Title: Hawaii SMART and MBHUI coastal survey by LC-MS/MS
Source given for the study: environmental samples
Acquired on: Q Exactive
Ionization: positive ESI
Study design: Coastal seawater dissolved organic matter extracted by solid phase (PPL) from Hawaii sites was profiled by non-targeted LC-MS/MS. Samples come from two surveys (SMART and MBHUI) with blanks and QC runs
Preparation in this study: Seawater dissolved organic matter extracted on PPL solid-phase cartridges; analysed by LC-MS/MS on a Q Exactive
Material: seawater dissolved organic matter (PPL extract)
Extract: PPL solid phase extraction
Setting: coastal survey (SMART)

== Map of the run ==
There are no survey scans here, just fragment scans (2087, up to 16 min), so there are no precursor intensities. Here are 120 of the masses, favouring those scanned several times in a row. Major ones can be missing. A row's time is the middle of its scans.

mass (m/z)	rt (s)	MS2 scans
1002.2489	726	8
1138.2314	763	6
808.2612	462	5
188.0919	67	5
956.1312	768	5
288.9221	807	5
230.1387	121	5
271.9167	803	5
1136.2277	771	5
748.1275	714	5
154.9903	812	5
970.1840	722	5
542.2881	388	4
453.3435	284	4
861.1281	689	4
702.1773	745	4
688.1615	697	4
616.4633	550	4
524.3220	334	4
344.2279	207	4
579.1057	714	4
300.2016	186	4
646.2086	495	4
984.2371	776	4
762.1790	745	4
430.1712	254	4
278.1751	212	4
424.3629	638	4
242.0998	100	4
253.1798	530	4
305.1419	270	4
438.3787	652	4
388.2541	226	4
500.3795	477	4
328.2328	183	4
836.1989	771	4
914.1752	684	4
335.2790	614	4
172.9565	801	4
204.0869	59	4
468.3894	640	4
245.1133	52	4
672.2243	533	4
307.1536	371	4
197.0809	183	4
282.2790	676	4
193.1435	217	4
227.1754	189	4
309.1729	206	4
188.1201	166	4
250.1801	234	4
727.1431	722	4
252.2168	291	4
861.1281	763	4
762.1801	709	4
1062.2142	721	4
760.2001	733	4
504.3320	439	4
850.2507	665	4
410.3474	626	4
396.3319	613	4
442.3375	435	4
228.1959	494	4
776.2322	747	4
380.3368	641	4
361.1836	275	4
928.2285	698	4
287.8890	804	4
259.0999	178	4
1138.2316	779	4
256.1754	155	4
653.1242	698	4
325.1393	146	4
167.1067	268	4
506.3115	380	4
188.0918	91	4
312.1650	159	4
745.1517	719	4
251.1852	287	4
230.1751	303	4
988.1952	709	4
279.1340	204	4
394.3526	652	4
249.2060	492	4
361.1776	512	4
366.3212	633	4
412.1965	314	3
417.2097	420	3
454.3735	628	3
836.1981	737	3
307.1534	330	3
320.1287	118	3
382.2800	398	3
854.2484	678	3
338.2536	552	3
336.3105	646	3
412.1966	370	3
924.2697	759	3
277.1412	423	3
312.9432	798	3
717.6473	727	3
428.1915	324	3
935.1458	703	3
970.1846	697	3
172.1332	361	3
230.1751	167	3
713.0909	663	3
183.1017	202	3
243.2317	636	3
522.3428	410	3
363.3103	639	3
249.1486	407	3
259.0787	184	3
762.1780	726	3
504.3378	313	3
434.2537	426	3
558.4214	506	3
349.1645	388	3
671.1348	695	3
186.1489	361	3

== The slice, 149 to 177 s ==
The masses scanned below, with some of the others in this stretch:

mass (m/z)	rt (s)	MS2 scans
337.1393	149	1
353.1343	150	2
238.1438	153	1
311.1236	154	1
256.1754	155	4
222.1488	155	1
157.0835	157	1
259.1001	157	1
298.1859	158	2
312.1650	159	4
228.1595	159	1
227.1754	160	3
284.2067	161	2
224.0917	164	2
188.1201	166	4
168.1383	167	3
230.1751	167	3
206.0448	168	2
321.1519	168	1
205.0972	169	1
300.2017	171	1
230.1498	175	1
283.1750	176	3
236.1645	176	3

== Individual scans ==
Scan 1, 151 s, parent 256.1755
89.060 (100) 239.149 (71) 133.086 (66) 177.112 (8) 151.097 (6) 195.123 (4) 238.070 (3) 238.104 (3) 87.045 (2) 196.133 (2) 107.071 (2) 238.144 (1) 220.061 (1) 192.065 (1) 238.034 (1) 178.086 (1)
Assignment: C10H22O6, seen as [M+NH4]+; assigned to pentaethylene glycol, OCCOCCOCCOCCOCCO.
Structure candidates for C10H22O6 [M+NH4]+, most likely first: pentaethylene glycol, OCCOCCOCCOCCOCCO (91%) | other (9%)
Assigned peaks: 89.060: C4H9O2+ | 133.086: C6H13O3+ | 151.097: C6H15O4+ (loss of C4H11NO2) | 177.112: C8H17O4+ | 239.149: C10H23O6+ (loss of NH3)

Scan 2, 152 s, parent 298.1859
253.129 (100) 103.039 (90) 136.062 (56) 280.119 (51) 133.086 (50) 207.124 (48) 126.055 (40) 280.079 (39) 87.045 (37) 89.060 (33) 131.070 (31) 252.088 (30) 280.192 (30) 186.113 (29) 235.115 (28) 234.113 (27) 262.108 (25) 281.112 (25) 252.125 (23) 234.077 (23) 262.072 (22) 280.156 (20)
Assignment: Composition C12H28NO7+; not identified further. This scan alone may not settle the call.
Assigned peaks: 87.045: C4H7O2+ | 89.060: C4H9O2+ | 103.039: C4H7O3+ | 131.070: C6H11O3+ | 133.086: C6H13O3+ (loss of C6H15NO4) | 186.113: C9H16NO3+ | 207.124: C9H19O5+ (loss of C3H9NO2) | 253.129: C10H21O7+ (loss of C2H7N)

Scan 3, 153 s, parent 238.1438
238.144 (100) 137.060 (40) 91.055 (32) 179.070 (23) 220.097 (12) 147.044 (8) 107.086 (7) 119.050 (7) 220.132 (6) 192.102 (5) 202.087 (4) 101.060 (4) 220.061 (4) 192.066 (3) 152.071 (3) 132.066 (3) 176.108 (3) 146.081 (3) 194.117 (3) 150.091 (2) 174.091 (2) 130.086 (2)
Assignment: Composition C13H20NO3+; not identified further.
Assigned peaks: 91.055: C7H7+ (loss of C6H13NO3) | 101.060: C5H9O2+ (loss of C8H11NO) | 107.086: C8H11+ (loss of C5H9NO3) | 119.050: C8H7O+ (loss of C5H13NO2) | 130.086: C6H12NO2+ (loss of C7H8O) | 132.066: C5H10NO3+ (loss of C8H10) | 137.060: C8H9O2+ (loss of C5H11NO) | 146.081: C6H12NO3+ (loss of C7H8) | 150.091: C9H12NO+ (loss of C4H8O2) | 152.071: C8H10NO2+ (loss of C5H10O) | 174.091: C11H12NO+ | 176.108: C11H14NO+ (loss of C2H6O2) | 179.070: C10H11O3+ (loss of C3H9N) | 192.102: C11H14NO2+ (loss of C2H6O) | 194.117: C11H16NO2+ (loss of C2H4O) | 238.144: C13H20NO3+ precursor

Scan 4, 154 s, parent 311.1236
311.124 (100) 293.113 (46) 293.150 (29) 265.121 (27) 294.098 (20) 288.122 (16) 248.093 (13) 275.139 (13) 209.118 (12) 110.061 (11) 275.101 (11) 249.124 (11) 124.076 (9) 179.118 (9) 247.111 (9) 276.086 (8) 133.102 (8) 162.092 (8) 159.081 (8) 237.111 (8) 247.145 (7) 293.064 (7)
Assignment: Composition C14H19N2O6+; not identified further.
Assigned peaks: 110.061: C6H8NO+ | 124.076: C7H10NO+ (loss of C7H9NO5) | 133.102: C10H13+ (loss of C4H6N2O6) | 159.081: C11H11O+ (loss of C3H8N2O5) | 162.092: C10H12NO+ (loss of C4H7NO5) | 179.118: C10H15N2O+ (loss of C4H4O5) | 209.118: C12H17O3+ (loss of C2H2N2O3) | 248.093: C13H14NO4+ (loss of CH5NO2) | 249.124: C13H17N2O3+ (loss of CH2O3) | 276.086: C14H14NO5+ (loss of H2O + NH3) | 293.113: C14H17N2O5+ (loss of H2O) | 294.098: C14H16NO6+ (loss of NH3) | 311.124: C14H19N2O6+ precursor

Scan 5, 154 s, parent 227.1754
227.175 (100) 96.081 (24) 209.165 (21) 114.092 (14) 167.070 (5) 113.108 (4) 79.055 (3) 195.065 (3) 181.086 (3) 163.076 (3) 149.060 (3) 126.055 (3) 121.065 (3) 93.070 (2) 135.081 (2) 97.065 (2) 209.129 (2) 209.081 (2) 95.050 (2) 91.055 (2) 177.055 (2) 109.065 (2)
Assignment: Composition C12H23N2O2+; not identified further.
Assigned peaks: 79.055: C6H7+ (loss of C6H16N2O2) | 91.055: C7H7+ | 93.070: C7H9+ (loss of C5H14N2O2) | 95.050: C6H7O+ (loss of C6H16N2O) | 96.081: C6H10N+ (loss of C6H13NO2) | 97.065: C6H9O+ (loss of C6H14N2O) | 109.065: C7H9O+ (loss of C5H14N2O) | 113.108: C6H13N2+ (loss of C6H10O2) | 114.092: C6H12NO+ (loss of C6H11NO) | 121.065: C8H9O+ | 126.055: C6H8NO2+ (loss of C6H15N) | 135.081: C9H11O+ | 209.165: C12H21N2O+ (loss of H2O) | 227.175: C12H23N2O2+ precursor

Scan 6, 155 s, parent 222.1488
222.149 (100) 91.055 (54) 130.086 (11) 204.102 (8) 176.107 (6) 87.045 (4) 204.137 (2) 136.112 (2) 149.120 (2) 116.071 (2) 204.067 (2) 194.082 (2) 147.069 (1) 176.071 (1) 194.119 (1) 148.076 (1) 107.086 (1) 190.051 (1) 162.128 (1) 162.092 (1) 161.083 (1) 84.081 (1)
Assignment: Composition C13H20NO2+; not identified further.
Assigned peaks: 87.045: C4H7O2+ (loss of C9H13N) | 91.055: C7H7+ (loss of C6H13NO2) | 130.086: C6H12NO2+ (loss of C7H8) | 136.112: C9H14N+ (loss of C4H6O2) | 176.107: C11H14NO+ (loss of C2H6O) | 222.149: C13H20NO2+ precursor

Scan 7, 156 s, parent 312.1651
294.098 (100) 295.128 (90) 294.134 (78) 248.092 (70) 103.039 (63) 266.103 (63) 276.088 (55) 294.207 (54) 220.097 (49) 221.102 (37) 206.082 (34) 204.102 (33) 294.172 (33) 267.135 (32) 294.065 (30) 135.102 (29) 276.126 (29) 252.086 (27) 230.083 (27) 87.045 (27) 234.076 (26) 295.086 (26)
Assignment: Best ion formula, uncertain: C12H26NO8+. This spectrum alone may not be enough to confirm it.

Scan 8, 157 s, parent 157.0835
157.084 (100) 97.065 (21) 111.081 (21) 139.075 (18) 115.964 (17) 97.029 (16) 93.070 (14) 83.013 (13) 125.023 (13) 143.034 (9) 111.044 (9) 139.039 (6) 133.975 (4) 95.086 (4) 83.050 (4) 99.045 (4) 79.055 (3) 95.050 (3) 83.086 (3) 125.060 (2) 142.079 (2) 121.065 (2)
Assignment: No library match. No formula scored well. By mass alone: 111.044 C6H7O2+, 99.045 C5H7O2+, 97.029 C5H5O2+, 83.050 C5H7O+, 83.013 C4H3O2+.

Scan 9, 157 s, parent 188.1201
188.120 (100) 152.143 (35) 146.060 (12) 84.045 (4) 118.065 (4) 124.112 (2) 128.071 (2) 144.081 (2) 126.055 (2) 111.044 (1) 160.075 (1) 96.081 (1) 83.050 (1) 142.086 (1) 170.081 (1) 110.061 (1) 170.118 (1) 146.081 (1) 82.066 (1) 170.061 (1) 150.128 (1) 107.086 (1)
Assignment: Tentatively 1-(chloromethyl)-2,3,4,6,7,8,9,9a-octahydro-1H-quinolizine, ClCC1CCCN2CCCCC12 (C10H18ClN, [M+H]+).
Structure candidates for C10H18ClN [M+H]+, most likely first: 1-(chloromethyl)-2,3,4,6,7,8,9,9a-octahydro-1H-quinolizine, ClCC1CCCN2CCCCC12 (62%) | other (38%)
Assigned peaks: 124.112: C8H14N+ (loss of C2H5Cl) | 152.143: C10H18N+ (loss of HCl) | 188.120: C10H19ClN+ precursor

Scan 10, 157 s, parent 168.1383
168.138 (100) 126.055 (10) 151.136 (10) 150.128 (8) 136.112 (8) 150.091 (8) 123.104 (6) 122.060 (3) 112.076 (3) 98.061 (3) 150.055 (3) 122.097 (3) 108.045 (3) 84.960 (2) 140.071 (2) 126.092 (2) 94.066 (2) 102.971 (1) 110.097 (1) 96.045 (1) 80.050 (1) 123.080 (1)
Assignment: C10H18NO+; most likely C10H17NO as [M+H]+. No structure assigned.
Structure candidates for C10H17NO [M+H]+, most likely first: Buccoxime, CC12CCCC(C)(CC1)C2=NO (7%) | CC1=CC(=NO)C(C(C)C)CC1 (3%) | other (90%)
Assigned peaks: 80.050: C5H6N+ (loss of C5H12O) | 94.066: C6H8N+ (loss of C4H10O) | 96.045: C5H6NO+ (loss of C5H12) | 98.061: C5H8NO+ (loss of C5H10) | 110.097: C7H12N+ (loss of C3H6O) | 112.076: C6H10NO+ (loss of C4H8) | 122.097: C8H12N+ (loss of C2H6O) | 123.080: C8H11O+ (loss of C2H7N) | 126.092: C7H12NO+ (loss of C3H6) | 136.112: C9H14N+ (loss of CH4O) | 150.128: C10H16N+ (loss of H2O) | 168.138: C10H18NO+ precursor

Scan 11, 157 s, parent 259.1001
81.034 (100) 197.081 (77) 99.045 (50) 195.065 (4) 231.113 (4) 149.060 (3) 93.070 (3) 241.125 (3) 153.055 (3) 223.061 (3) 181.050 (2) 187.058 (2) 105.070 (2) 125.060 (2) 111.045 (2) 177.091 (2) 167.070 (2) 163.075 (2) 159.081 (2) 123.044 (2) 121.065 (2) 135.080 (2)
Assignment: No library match. Candidate ion formulas, none certain: C12H19O4S+ 0.73. Top candidate: [M+H]+ of C12H18O4S. Under C12H19O4S+: peaks explained: 197.081 C10H13O4+, 99.045 C5H7O2+, 81.034 C5H5O+.

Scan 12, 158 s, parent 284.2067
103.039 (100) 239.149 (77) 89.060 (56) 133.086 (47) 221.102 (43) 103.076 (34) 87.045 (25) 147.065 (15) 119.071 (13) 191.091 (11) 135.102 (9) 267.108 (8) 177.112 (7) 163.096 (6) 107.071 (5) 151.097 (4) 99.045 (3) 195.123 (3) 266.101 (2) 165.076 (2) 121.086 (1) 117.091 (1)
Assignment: C12H30NO6+; most likely C12H26O6 as [M+NH4]+. No structure assigned.
Assigned peaks: 87.045: C4H7O2+ | 89.060: C4H9O2+ | 103.039: C4H7O3+ | 103.076: C5H11O2+ | 107.071: C4H11O3+ (loss of C8H19NO3) | 119.071: C5H11O3+ | 133.086: C6H13O3+ | 135.102: C6H15O3+ (loss of C6H15NO3) | 147.065: C6H11O4+ | 239.149: C10H23O6+ (loss of C2H7N)

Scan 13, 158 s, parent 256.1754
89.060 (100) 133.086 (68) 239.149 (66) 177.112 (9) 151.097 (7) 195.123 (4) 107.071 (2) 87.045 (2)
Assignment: C10H22O6, seen as [M+NH4]+; assigned to pentaethylene glycol, OCCOCCOCCOCCOCCO.
Structure candidates for C10H22O6 [M+NH4]+, most likely first: pentaethylene glycol, OCCOCCOCCOCCOCCO (91%) | other (9%)
Assigned peaks: 89.060: C4H9O2+ | 133.086: C6H13O3+ | 151.097: C6H15O4+ (loss of C4H11NO2) | 177.112: C8H17O4+ | 195.123: C8H19O5+ (loss of C2H7NO) | 239.149: C10H23O6+ (loss of NH3)

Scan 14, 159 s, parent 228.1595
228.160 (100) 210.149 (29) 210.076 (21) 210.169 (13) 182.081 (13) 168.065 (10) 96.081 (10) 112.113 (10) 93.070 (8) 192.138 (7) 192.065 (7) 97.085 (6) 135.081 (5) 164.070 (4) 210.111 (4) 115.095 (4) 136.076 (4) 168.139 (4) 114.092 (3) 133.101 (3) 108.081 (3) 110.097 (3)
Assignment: Composition C12H22NO3+; not identified further.

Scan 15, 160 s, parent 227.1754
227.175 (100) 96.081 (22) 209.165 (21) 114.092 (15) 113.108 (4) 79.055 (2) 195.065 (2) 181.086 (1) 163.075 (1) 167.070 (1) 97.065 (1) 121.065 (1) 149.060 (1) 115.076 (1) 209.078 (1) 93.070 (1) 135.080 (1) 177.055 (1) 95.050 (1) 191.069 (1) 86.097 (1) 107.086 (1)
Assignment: Composition C12H23N2O2+; not identified further.
Assigned peaks: 79.055: C6H7+ (loss of C6H16N2O2) | 93.070: C7H9+ (loss of C5H14N2O2) | 95.050: C6H7O+ (loss of C6H16N2O) | 96.081: C6H10N+ (loss of C6H13NO2) | 97.065: C6H9O+ (loss of C6H14N2O) | 113.108: C6H13N2+ (loss of C6H10O2) | 114.092: C6H12NO+ (loss of C6H11NO) | 115.076: C6H11O2+ (loss of C6H12N2) | 121.065: C8H9O+ | 135.080: C9H11O+ | 209.165: C12H21N2O+ (loss of H2O) | 227.175: C12H23N2O2+ precursor

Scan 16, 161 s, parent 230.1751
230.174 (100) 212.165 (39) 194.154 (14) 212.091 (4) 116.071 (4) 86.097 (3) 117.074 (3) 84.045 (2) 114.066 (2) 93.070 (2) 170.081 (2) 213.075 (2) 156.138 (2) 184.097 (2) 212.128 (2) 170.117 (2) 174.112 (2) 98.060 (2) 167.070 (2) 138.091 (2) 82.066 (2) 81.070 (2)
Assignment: C12H24NO3+; most likely C12H23NO3 as [M+H]+. No structure assigned.
Assigned peaks: 81.070: C6H9+ (loss of C6H15NO3) | 82.066: C5H8N+ (loss of C7H16O3) | 84.045: C4H6NO+ (loss of C8H18O2) | 86.097: C5H12N+ (loss of C7H12O3) | 93.070: C7H9+ | 98.060: C5H8NO+ (loss of C7H16O2) | 116.071: C5H10NO2+ (loss of C7H14O) | 156.138: C9H18NO+ (loss of C3H6O2) | 194.154: C12H20NO+ (loss of 2 H2O) | 212.165: C12H22NO2+ (loss of H2O) | 230.174: C12H24NO3+ precursor

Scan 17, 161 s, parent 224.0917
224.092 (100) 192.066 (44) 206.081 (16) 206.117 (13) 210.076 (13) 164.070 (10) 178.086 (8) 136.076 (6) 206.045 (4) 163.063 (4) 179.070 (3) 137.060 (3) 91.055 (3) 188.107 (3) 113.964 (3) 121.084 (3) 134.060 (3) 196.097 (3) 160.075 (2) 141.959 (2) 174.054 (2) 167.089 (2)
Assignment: C11H14NO4+; most likely C11H13NO4 as [M+H]+. No structure assigned.
Assigned peaks: 91.055: C7H7+ (loss of C4H7NO4) | 134.060: C8H8NO+ (loss of C3H6O3) | 136.076: C8H10NO+ (loss of C3H4O3) | 137.060: C8H9O2+ (loss of C3H5NO2) | 160.075: C10H10NO+ (loss of CH2O2 + H2O) | 164.070: C9H10NO2+ (loss of C2H4O2) | 178.086: C10H12NO2+ (loss of CH2O2) | 179.070: C10H11O3+ (loss of CH3NO) | 192.066: C10H10NO3+ (loss of CH4O) | 196.097: C10H14NO3+ (loss of CO) | 210.076: C10H12NO4+ (loss of CH2) | 224.092: C11H14NO4+ precursor

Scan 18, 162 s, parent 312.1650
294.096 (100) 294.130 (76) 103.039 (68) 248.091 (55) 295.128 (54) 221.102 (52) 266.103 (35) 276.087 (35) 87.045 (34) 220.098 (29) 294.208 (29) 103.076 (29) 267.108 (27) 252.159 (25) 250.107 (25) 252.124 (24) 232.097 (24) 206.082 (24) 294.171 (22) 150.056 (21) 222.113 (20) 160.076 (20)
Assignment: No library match. No formula scored well. Precursor loses C2H7N to 267.108, C3H9NO2 to 221.102. By mass alone: 103.076 C5H11O2+, 103.039 C4H7O3+, 87.045 C4H7O2+.

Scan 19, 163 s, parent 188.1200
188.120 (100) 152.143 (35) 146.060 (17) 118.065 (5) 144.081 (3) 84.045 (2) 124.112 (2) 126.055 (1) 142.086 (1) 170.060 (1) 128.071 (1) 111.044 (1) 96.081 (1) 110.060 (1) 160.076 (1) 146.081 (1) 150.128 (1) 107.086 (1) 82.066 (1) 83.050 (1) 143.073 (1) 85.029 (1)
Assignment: Tentatively 1-(chloromethyl)-2,3,4,6,7,8,9,9a-octahydro-1H-quinolizine, ClCC1CCCN2CCCCC12 (C10H18ClN, [M+H]+).
Structure candidates for C10H18ClN [M+H]+, most likely first: 1-(chloromethyl)-2,3,4,6,7,8,9,9a-octahydro-1H-quinolizine, ClCC1CCCN2CCCCC12 (63%) | other (37%)
Assigned peaks: 124.112: C8H14N+ (loss of C2H5Cl) | 152.143: C10H18N+ (loss of HCl) | 188.120: C10H19ClN+ precursor

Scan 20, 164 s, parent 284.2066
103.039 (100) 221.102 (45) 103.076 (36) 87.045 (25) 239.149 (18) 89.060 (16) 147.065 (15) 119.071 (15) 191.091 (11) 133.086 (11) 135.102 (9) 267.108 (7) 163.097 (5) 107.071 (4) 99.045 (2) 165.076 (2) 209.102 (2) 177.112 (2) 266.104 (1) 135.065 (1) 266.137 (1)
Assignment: Best ion formula, uncertain: C12H30NO6+.
Assigned peaks: 87.045: C4H7O2+ | 89.060: C4H9O2+ | 103.039: C4H7O3+ | 103.076: C5H11O2+ | 119.071: C5H11O3+ | 133.086: C6H13O3+ | 135.102: C6H15O3+ (loss of C6H15NO3) | 147.065: C6H11O4+ | 239.149: C10H23O6+ (loss of C2H7N)

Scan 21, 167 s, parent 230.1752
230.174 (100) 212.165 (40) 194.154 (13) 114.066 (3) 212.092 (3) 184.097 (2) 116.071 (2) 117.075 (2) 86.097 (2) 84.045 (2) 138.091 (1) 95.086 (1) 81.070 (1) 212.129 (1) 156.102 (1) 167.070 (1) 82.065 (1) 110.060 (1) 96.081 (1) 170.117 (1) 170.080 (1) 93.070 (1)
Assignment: C12H24NO3+; most likely C12H23NO3 as [M+H]+. No structure assigned.
Assigned peaks: 116.071: C5H10NO2+ (loss of C7H14O) | 194.154: C12H20NO+ (loss of 2 H2O) | 212.165: C12H22NO2+ (loss of H2O) | 230.174: C12H24NO3+ precursor

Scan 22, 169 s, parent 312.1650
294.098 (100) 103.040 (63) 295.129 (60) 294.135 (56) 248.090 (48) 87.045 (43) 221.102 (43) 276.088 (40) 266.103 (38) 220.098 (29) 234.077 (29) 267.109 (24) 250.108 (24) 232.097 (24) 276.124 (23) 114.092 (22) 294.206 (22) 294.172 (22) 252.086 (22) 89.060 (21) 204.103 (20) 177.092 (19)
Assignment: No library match. No formula scored well. Precursor loses C2H7N to 267.109, C3H9NO2 to 221.102. By mass alone: 114.092 C6H12NO+, 103.040 C4H7O3+, 89.060 C4H9O2+, 87.045 C4H7O2+. Possible markers: 89.060 (polyethylene glycol unit).

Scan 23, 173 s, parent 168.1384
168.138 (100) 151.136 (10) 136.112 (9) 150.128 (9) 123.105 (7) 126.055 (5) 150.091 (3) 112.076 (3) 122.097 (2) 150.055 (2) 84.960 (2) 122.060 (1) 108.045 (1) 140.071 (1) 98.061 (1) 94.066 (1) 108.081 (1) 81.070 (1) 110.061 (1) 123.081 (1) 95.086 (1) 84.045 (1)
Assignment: Composition C10H18NO+; not identified further.
Assigned peaks: 81.070: C6H9+ (loss of C4H9NO) | 84.045: C4H6NO+ (loss of C6H12) | 94.066: C6H8N+ (loss of C4H10O) | 95.086: C7H11+ (loss of C3H7NO) | 98.061: C5H8NO+ (loss of C5H10) | 108.081: C7H10N+ (loss of C3H8O) | 110.061: C6H8NO+ (loss of C4H10) | 112.076: C6H10NO+ (loss of C4H8) | 122.097: C8H12N+ (loss of C2H6O) | 123.081: C8H11O+ (loss of C2H7N) | 136.112: C9H14N+ (loss of CH4O) | 150.128: C10H16N+ (loss of H2O) | 168.138: C10H18NO+ precursor

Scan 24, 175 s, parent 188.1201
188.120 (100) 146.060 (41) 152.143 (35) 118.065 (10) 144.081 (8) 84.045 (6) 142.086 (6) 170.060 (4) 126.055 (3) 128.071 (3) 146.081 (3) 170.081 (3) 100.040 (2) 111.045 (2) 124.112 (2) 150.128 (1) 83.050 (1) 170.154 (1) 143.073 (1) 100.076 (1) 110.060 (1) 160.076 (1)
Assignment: Best ion formula, uncertain: C10H19ClN+.

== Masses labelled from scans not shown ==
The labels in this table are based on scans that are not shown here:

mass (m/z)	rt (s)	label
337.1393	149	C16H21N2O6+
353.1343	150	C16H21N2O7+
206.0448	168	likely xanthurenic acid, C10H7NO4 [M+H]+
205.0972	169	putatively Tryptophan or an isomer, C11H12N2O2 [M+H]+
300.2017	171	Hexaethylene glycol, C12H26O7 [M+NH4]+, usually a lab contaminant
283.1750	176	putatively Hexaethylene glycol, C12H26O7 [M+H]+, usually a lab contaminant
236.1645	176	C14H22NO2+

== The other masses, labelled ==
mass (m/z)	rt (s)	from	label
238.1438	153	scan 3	C13H20NO3+
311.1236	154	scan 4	C14H19N2O6+
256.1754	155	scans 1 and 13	pentaethylene glycol, C10H22O6 [M+NH4]+, usually a lab contaminant
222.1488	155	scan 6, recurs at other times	C13H20NO2+ (perhaps background, or a peak's tail)
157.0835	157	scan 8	unlabelled
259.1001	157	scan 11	unlabelled
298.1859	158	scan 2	probably C12H28NO7+
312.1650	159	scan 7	tentatively C12H26NO8+
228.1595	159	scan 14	probably C12H22NO3+
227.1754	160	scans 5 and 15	C12H23N2O2+
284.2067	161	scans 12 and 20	probably C12H26O6 [M+NH4]+, in a PEG-type series, so probably a contaminant
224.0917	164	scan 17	probably C11H13NO4 [M+H]+
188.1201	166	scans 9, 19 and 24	tentatively 1-(chloromethyl)-2,3,4,6,7,8,9,9a-octahydro-1H-quinolizine, C10H18ClN [M+H]+
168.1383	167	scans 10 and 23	probably C10H17NO [M+H]+
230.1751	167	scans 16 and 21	probably C12H23NO3 [M+H]+
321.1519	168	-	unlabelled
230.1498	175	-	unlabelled